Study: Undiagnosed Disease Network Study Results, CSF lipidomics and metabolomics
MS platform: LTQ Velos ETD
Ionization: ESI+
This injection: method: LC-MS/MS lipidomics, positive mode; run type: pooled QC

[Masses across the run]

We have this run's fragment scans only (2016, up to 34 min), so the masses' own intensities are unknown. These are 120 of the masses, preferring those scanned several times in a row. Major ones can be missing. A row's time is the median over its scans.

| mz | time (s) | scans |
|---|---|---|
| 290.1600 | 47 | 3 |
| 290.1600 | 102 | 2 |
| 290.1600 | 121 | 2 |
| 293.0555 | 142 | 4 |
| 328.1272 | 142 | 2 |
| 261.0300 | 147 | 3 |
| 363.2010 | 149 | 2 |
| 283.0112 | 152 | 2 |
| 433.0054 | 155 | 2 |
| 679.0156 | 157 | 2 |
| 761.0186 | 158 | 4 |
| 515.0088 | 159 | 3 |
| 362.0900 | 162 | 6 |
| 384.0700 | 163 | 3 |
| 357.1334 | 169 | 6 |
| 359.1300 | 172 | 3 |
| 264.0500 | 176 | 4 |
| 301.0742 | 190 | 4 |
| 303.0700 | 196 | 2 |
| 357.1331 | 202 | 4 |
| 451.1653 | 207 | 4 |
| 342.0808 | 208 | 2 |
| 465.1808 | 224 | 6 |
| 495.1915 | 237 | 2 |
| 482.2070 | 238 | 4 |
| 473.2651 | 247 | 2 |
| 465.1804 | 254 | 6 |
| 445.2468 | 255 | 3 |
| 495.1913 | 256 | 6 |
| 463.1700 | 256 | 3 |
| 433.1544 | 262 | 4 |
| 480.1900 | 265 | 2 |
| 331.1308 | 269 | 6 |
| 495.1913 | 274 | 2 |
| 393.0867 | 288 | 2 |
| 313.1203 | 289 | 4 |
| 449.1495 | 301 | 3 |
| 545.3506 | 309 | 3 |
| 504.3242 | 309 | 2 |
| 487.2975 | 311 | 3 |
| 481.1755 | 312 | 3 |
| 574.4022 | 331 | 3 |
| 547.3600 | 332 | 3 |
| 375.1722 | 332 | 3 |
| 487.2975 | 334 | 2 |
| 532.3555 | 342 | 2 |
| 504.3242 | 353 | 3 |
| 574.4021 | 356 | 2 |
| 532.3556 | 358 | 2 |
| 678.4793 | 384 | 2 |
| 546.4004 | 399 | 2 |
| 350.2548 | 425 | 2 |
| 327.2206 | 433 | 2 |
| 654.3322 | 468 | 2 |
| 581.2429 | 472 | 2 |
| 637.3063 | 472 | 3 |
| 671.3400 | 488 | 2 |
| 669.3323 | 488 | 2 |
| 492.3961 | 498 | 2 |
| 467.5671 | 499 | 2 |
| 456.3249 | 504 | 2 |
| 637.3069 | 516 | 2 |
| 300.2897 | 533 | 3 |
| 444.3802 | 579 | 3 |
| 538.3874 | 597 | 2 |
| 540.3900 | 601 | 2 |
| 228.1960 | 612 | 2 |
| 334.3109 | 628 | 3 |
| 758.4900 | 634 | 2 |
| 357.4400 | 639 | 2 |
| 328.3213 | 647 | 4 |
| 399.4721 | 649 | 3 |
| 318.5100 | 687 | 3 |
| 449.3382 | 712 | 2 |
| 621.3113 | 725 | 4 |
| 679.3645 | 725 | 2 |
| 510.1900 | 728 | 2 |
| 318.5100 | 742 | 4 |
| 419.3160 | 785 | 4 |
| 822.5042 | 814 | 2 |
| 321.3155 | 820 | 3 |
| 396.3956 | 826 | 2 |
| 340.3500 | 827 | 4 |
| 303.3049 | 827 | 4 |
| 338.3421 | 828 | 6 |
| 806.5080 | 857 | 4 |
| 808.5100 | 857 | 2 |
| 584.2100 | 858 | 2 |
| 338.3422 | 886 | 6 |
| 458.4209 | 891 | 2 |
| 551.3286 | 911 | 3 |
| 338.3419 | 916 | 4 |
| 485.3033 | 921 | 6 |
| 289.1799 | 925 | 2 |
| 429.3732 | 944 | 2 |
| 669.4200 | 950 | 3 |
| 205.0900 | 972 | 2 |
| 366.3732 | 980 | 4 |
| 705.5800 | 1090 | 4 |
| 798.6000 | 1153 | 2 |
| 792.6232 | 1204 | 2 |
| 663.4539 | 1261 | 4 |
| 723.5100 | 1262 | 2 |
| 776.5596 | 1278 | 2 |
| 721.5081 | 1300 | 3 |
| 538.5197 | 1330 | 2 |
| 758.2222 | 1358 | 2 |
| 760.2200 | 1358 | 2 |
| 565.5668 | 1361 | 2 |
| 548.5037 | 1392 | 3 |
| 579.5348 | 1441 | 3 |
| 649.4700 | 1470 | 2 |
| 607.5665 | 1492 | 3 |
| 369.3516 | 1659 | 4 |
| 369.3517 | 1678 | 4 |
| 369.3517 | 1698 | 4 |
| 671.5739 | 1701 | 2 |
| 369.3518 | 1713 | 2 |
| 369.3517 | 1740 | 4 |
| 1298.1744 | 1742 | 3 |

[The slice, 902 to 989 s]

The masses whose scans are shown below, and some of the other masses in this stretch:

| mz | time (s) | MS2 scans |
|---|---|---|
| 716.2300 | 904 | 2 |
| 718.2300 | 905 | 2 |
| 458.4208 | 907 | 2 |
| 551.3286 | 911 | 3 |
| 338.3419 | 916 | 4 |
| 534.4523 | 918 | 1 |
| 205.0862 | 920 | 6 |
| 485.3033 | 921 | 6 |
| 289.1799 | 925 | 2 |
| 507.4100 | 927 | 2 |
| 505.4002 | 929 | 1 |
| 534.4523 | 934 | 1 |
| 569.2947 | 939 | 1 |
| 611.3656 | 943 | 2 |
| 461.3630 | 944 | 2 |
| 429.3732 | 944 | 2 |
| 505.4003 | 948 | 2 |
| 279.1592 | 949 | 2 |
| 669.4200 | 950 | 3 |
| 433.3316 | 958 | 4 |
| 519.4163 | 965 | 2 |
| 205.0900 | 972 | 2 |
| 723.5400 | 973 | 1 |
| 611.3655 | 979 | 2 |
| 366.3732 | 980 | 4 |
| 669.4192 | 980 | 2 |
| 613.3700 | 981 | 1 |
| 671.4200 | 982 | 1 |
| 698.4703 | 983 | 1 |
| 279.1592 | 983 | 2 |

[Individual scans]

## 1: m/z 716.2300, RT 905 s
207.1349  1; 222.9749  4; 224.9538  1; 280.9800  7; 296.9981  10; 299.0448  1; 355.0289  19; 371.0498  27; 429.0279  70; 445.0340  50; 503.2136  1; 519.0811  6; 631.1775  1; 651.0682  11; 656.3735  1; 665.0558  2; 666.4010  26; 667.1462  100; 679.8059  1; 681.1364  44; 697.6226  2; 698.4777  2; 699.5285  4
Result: Reads as siloxane background ion. A better scan would help confirm this. Estimated probability 0.93.

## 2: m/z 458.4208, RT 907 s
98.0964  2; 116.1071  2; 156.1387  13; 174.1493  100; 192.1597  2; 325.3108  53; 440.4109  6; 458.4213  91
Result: Fragment formulas: 325.3108 C21H41O2+, 174.1493 C9H20NO2+, 156.1387 C9H18NO+. Ion C27H56NO4+, likely [M+H]+ of C27H55NO4; structure open. Estimated probability 0.94. Class: Fatty Acyls.
Structure candidates for C27H55NO4 [M+H]+, most likely first:
  CCCCCCCCCCCCCCCCCC(=O)OC(C)CN(CC(C)O)CC(C)O (in silico) (10%)
  other (90%)

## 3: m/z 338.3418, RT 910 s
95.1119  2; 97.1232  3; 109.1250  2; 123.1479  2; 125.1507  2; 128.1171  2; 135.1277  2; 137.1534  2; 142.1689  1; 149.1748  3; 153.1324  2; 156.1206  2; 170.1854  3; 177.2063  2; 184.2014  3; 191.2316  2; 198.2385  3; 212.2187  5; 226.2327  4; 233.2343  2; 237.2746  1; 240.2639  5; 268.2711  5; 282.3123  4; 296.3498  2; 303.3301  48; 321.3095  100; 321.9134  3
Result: Composition C22H44NO+; not identified further. A better scan would help confirm this. Some main peaks are unassigned, so the spectrum may be mixed.

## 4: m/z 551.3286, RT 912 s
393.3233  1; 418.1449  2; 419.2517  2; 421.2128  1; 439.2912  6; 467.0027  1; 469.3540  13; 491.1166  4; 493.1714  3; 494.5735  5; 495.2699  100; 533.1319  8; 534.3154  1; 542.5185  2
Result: Composition C34H48O4P+; not identified further. A better scan would help confirm this.

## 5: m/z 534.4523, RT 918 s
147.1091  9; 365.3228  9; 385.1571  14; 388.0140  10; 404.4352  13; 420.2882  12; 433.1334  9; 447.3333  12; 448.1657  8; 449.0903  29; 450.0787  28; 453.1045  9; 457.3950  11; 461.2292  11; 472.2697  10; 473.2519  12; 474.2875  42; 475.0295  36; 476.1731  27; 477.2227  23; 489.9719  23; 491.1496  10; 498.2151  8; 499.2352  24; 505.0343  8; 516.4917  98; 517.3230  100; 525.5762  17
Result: Tentative composition C33H60NO4+. A better scan would help confirm this. Some main peaks are unassigned, so the spectrum may be mixed.

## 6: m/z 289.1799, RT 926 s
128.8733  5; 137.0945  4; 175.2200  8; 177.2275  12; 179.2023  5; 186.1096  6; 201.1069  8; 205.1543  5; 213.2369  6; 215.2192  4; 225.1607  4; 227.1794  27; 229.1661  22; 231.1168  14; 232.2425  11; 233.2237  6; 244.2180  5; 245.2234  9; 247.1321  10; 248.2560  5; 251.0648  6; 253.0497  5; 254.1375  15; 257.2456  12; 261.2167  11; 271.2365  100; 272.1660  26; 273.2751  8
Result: Tentative composition C18H25O3+. Some main peaks are unassigned, so the spectrum may be mixed.

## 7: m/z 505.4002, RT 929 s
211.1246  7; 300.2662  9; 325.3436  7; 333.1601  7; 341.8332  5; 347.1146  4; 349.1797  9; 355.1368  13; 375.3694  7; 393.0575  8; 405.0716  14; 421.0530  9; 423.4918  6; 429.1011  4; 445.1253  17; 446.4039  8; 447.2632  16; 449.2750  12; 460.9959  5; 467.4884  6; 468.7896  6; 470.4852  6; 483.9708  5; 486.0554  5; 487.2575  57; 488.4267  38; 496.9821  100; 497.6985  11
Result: Tentative composition C30H53N2O4+. A better scan would help confirm this. Some main peaks are unassigned, so the spectrum may be mixed.

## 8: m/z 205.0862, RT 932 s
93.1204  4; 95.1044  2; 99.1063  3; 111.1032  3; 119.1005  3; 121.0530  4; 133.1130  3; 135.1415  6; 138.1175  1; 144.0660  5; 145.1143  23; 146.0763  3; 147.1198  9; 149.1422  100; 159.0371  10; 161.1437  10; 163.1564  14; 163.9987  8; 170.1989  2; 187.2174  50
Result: Tentative composition C12H13O3+. A better scan would help confirm this. Some main peaks are unassigned, so the spectrum may be mixed.

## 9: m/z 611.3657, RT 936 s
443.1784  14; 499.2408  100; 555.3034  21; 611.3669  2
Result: Precursor loses C4H8 to 555.3034. Tentative composition C40H52O3P+. Estimated probability 0.66. Class: Benzene and substituted derivatives.
Structure candidates for C40H51O3P [M+H]+, most likely first:
  CC(C)(C)c1ccc(OP(Oc2ccc(-c3ccccc3)cc2)Oc2ccc(C(C)(C)C)cc2C(C)(C)C)c(C(C)(C)C)c1 (in silico) (10%)
  other (90%)

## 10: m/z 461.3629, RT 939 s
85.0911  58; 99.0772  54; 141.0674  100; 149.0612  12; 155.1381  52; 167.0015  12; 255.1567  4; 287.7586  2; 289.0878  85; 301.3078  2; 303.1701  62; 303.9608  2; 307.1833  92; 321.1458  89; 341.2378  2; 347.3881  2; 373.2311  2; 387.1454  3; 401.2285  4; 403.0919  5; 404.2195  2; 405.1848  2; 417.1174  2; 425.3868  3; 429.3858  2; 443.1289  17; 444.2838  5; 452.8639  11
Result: Composition C29H49O4+; not identified further. A better scan would help confirm this. Some main peaks are unassigned, so the spectrum may be mixed.

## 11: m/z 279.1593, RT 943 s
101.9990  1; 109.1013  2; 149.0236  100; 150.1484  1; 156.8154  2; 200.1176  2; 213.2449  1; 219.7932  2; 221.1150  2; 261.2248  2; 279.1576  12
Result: [M+H]+ of C16H22O4; a weak lead is Dibutyl phthalate, CCCCOC(=O)c1ccccc1C(=O)OCCCC or something close to it. Estimated probability 0.51. Class: Benzene and substituted derivatives.

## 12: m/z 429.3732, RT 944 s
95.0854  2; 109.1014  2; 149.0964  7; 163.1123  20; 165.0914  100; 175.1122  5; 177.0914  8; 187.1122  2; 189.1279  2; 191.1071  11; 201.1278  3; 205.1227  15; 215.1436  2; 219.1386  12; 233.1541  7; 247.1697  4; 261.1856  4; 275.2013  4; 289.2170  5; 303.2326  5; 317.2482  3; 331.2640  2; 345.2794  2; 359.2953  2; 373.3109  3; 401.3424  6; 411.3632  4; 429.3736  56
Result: Fragment formulas: 219.1386 C14H19O2+, 205.1227 C13H17O2+, 165.0914 C10H13O2+, 163.1123 C11H15O+. Composition C29H49O2+; not identified further. Estimated probability 0.98. Class: Prenol lipids.

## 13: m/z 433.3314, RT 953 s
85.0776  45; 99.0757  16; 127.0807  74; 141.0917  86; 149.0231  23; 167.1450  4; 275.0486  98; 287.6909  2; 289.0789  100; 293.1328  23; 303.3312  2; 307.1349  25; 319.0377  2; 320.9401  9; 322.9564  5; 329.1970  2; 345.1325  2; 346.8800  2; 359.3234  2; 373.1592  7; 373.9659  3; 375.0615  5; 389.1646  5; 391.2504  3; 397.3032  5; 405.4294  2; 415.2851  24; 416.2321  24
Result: Assigned product ions: 149.0231 C8H5O3+, 141.0917 C8H13O2+. Tentative composition C27H45O4+. Some main peaks are unassigned, so the spectrum may be mixed.

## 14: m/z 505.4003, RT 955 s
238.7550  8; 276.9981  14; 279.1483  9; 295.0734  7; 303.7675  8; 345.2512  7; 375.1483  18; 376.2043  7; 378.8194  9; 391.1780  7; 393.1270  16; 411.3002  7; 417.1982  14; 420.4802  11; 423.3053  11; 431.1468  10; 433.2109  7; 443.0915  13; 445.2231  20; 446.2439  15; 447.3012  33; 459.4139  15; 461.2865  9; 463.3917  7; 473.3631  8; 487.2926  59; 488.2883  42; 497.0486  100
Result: Tentative composition C30H53N2O4+. A better scan would help confirm this. Some main peaks are unassigned, so the spectrum may be mixed.

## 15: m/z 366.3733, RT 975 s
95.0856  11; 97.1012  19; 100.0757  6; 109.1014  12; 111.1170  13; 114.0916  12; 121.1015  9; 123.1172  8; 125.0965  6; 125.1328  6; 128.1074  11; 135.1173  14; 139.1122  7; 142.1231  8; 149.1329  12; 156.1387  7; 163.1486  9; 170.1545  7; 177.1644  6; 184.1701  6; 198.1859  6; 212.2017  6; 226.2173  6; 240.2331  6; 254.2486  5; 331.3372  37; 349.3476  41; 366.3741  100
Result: Peaks explained: 349.3476 C24H45O+, 331.3372 C24H43+, 149.1329 C11H17+, 135.1173 C10H15+, 111.1170 C8H15+, 97.1012 C7H13+. Ion C24H48NO+, likely [M+H]+ of C24H47NO; structure open. Estimated probability 0.98. Class: Fatty Acyls.

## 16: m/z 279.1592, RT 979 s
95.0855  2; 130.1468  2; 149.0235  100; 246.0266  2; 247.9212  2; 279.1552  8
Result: Ion C16H23O4+, likely [M+H]+ of C16H22O4; structure open. Estimated probability 0.91. Class: Benzene and substituted derivatives.

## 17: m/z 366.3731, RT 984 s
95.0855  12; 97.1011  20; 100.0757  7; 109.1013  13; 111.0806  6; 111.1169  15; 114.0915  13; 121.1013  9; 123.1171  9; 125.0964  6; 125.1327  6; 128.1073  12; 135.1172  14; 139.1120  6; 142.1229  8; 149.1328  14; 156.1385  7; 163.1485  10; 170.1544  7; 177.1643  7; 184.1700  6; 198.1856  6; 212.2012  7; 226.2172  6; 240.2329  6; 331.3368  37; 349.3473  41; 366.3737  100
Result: Fragments: 349.3473 C24H45O+, 331.3368 C24H43+. Ion C24H48NO+, likely [M+H]+ of C24H47NO; structure open. Estimated probability 0.98. Class: Fatty Acyls.

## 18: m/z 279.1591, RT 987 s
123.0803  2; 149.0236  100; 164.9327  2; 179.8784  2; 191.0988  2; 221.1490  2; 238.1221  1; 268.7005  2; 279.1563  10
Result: Ion C16H23O4+, likely [M+H]+ of C16H22O4; structure open. Estimated probability 0.95. Class: Benzene and substituted derivatives.
Structure candidates for C16H22O4 [M+H]+, most likely first:
  Dibutyl phthalate, CCCCOC(=O)c1ccccc1C(=O)OCCCC (34%)
  Diisobutyl phthalate, CC(C)COC(=O)c1ccccc1C(=O)OCC(C)C (5%)
  other (61%)

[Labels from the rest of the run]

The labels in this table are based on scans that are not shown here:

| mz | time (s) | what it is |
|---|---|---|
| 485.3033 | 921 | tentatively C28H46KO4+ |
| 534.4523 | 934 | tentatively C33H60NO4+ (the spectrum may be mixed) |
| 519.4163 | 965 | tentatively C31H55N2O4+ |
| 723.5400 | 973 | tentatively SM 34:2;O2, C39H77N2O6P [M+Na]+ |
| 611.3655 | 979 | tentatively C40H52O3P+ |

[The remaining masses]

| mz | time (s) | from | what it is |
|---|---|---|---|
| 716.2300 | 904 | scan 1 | probably a siloxane background ion |
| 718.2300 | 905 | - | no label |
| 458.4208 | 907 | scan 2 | probably C27H55NO4 [M+H]+ |
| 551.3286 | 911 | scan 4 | probably C34H48O4P+ |
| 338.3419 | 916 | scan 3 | probably C22H44NO+ (the spectrum may be mixed) |
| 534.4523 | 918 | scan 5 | tentatively C33H60NO4+ (the spectrum may be mixed) |
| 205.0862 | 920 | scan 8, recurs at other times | tentatively C12H13O3+ (the spectrum may be mixed) (perhaps background, or a peak's tail) |
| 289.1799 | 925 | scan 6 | tentatively C18H25O3+ (the spectrum may be mixed) |
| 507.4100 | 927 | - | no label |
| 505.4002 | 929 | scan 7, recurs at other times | tentatively C30H53N2O4+ (the spectrum may be mixed) (perhaps background, or a peak's tail) |
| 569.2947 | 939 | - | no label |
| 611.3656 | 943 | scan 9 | tentatively C40H52O3P+ |
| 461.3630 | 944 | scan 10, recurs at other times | probably C29H49O4+ (the spectrum may be mixed) (perhaps background, or a peak's tail) |
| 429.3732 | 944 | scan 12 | C29H49O2+ |
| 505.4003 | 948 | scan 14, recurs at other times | tentatively C30H53N2O4+ (the spectrum may be mixed) (perhaps background, or a peak's tail) |
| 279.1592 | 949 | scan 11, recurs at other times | tentatively Dibutyl phthalate or an isomer, C16H22O4 [M+H]+, usually a lab contaminant (perhaps background, or a peak's tail) |
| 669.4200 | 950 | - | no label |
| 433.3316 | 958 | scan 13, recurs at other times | tentatively C27H45O4+ (the spectrum may be mixed) (perhaps background, or a peak's tail) |
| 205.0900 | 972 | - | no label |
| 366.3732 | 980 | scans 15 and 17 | probably C24H47NO [M+H]+ |
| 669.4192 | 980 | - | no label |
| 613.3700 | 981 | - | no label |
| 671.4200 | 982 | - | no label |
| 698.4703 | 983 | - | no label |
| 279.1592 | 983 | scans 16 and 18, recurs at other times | probably C16H22O4 [M+H]+ (perhaps background, or a peak's tail) |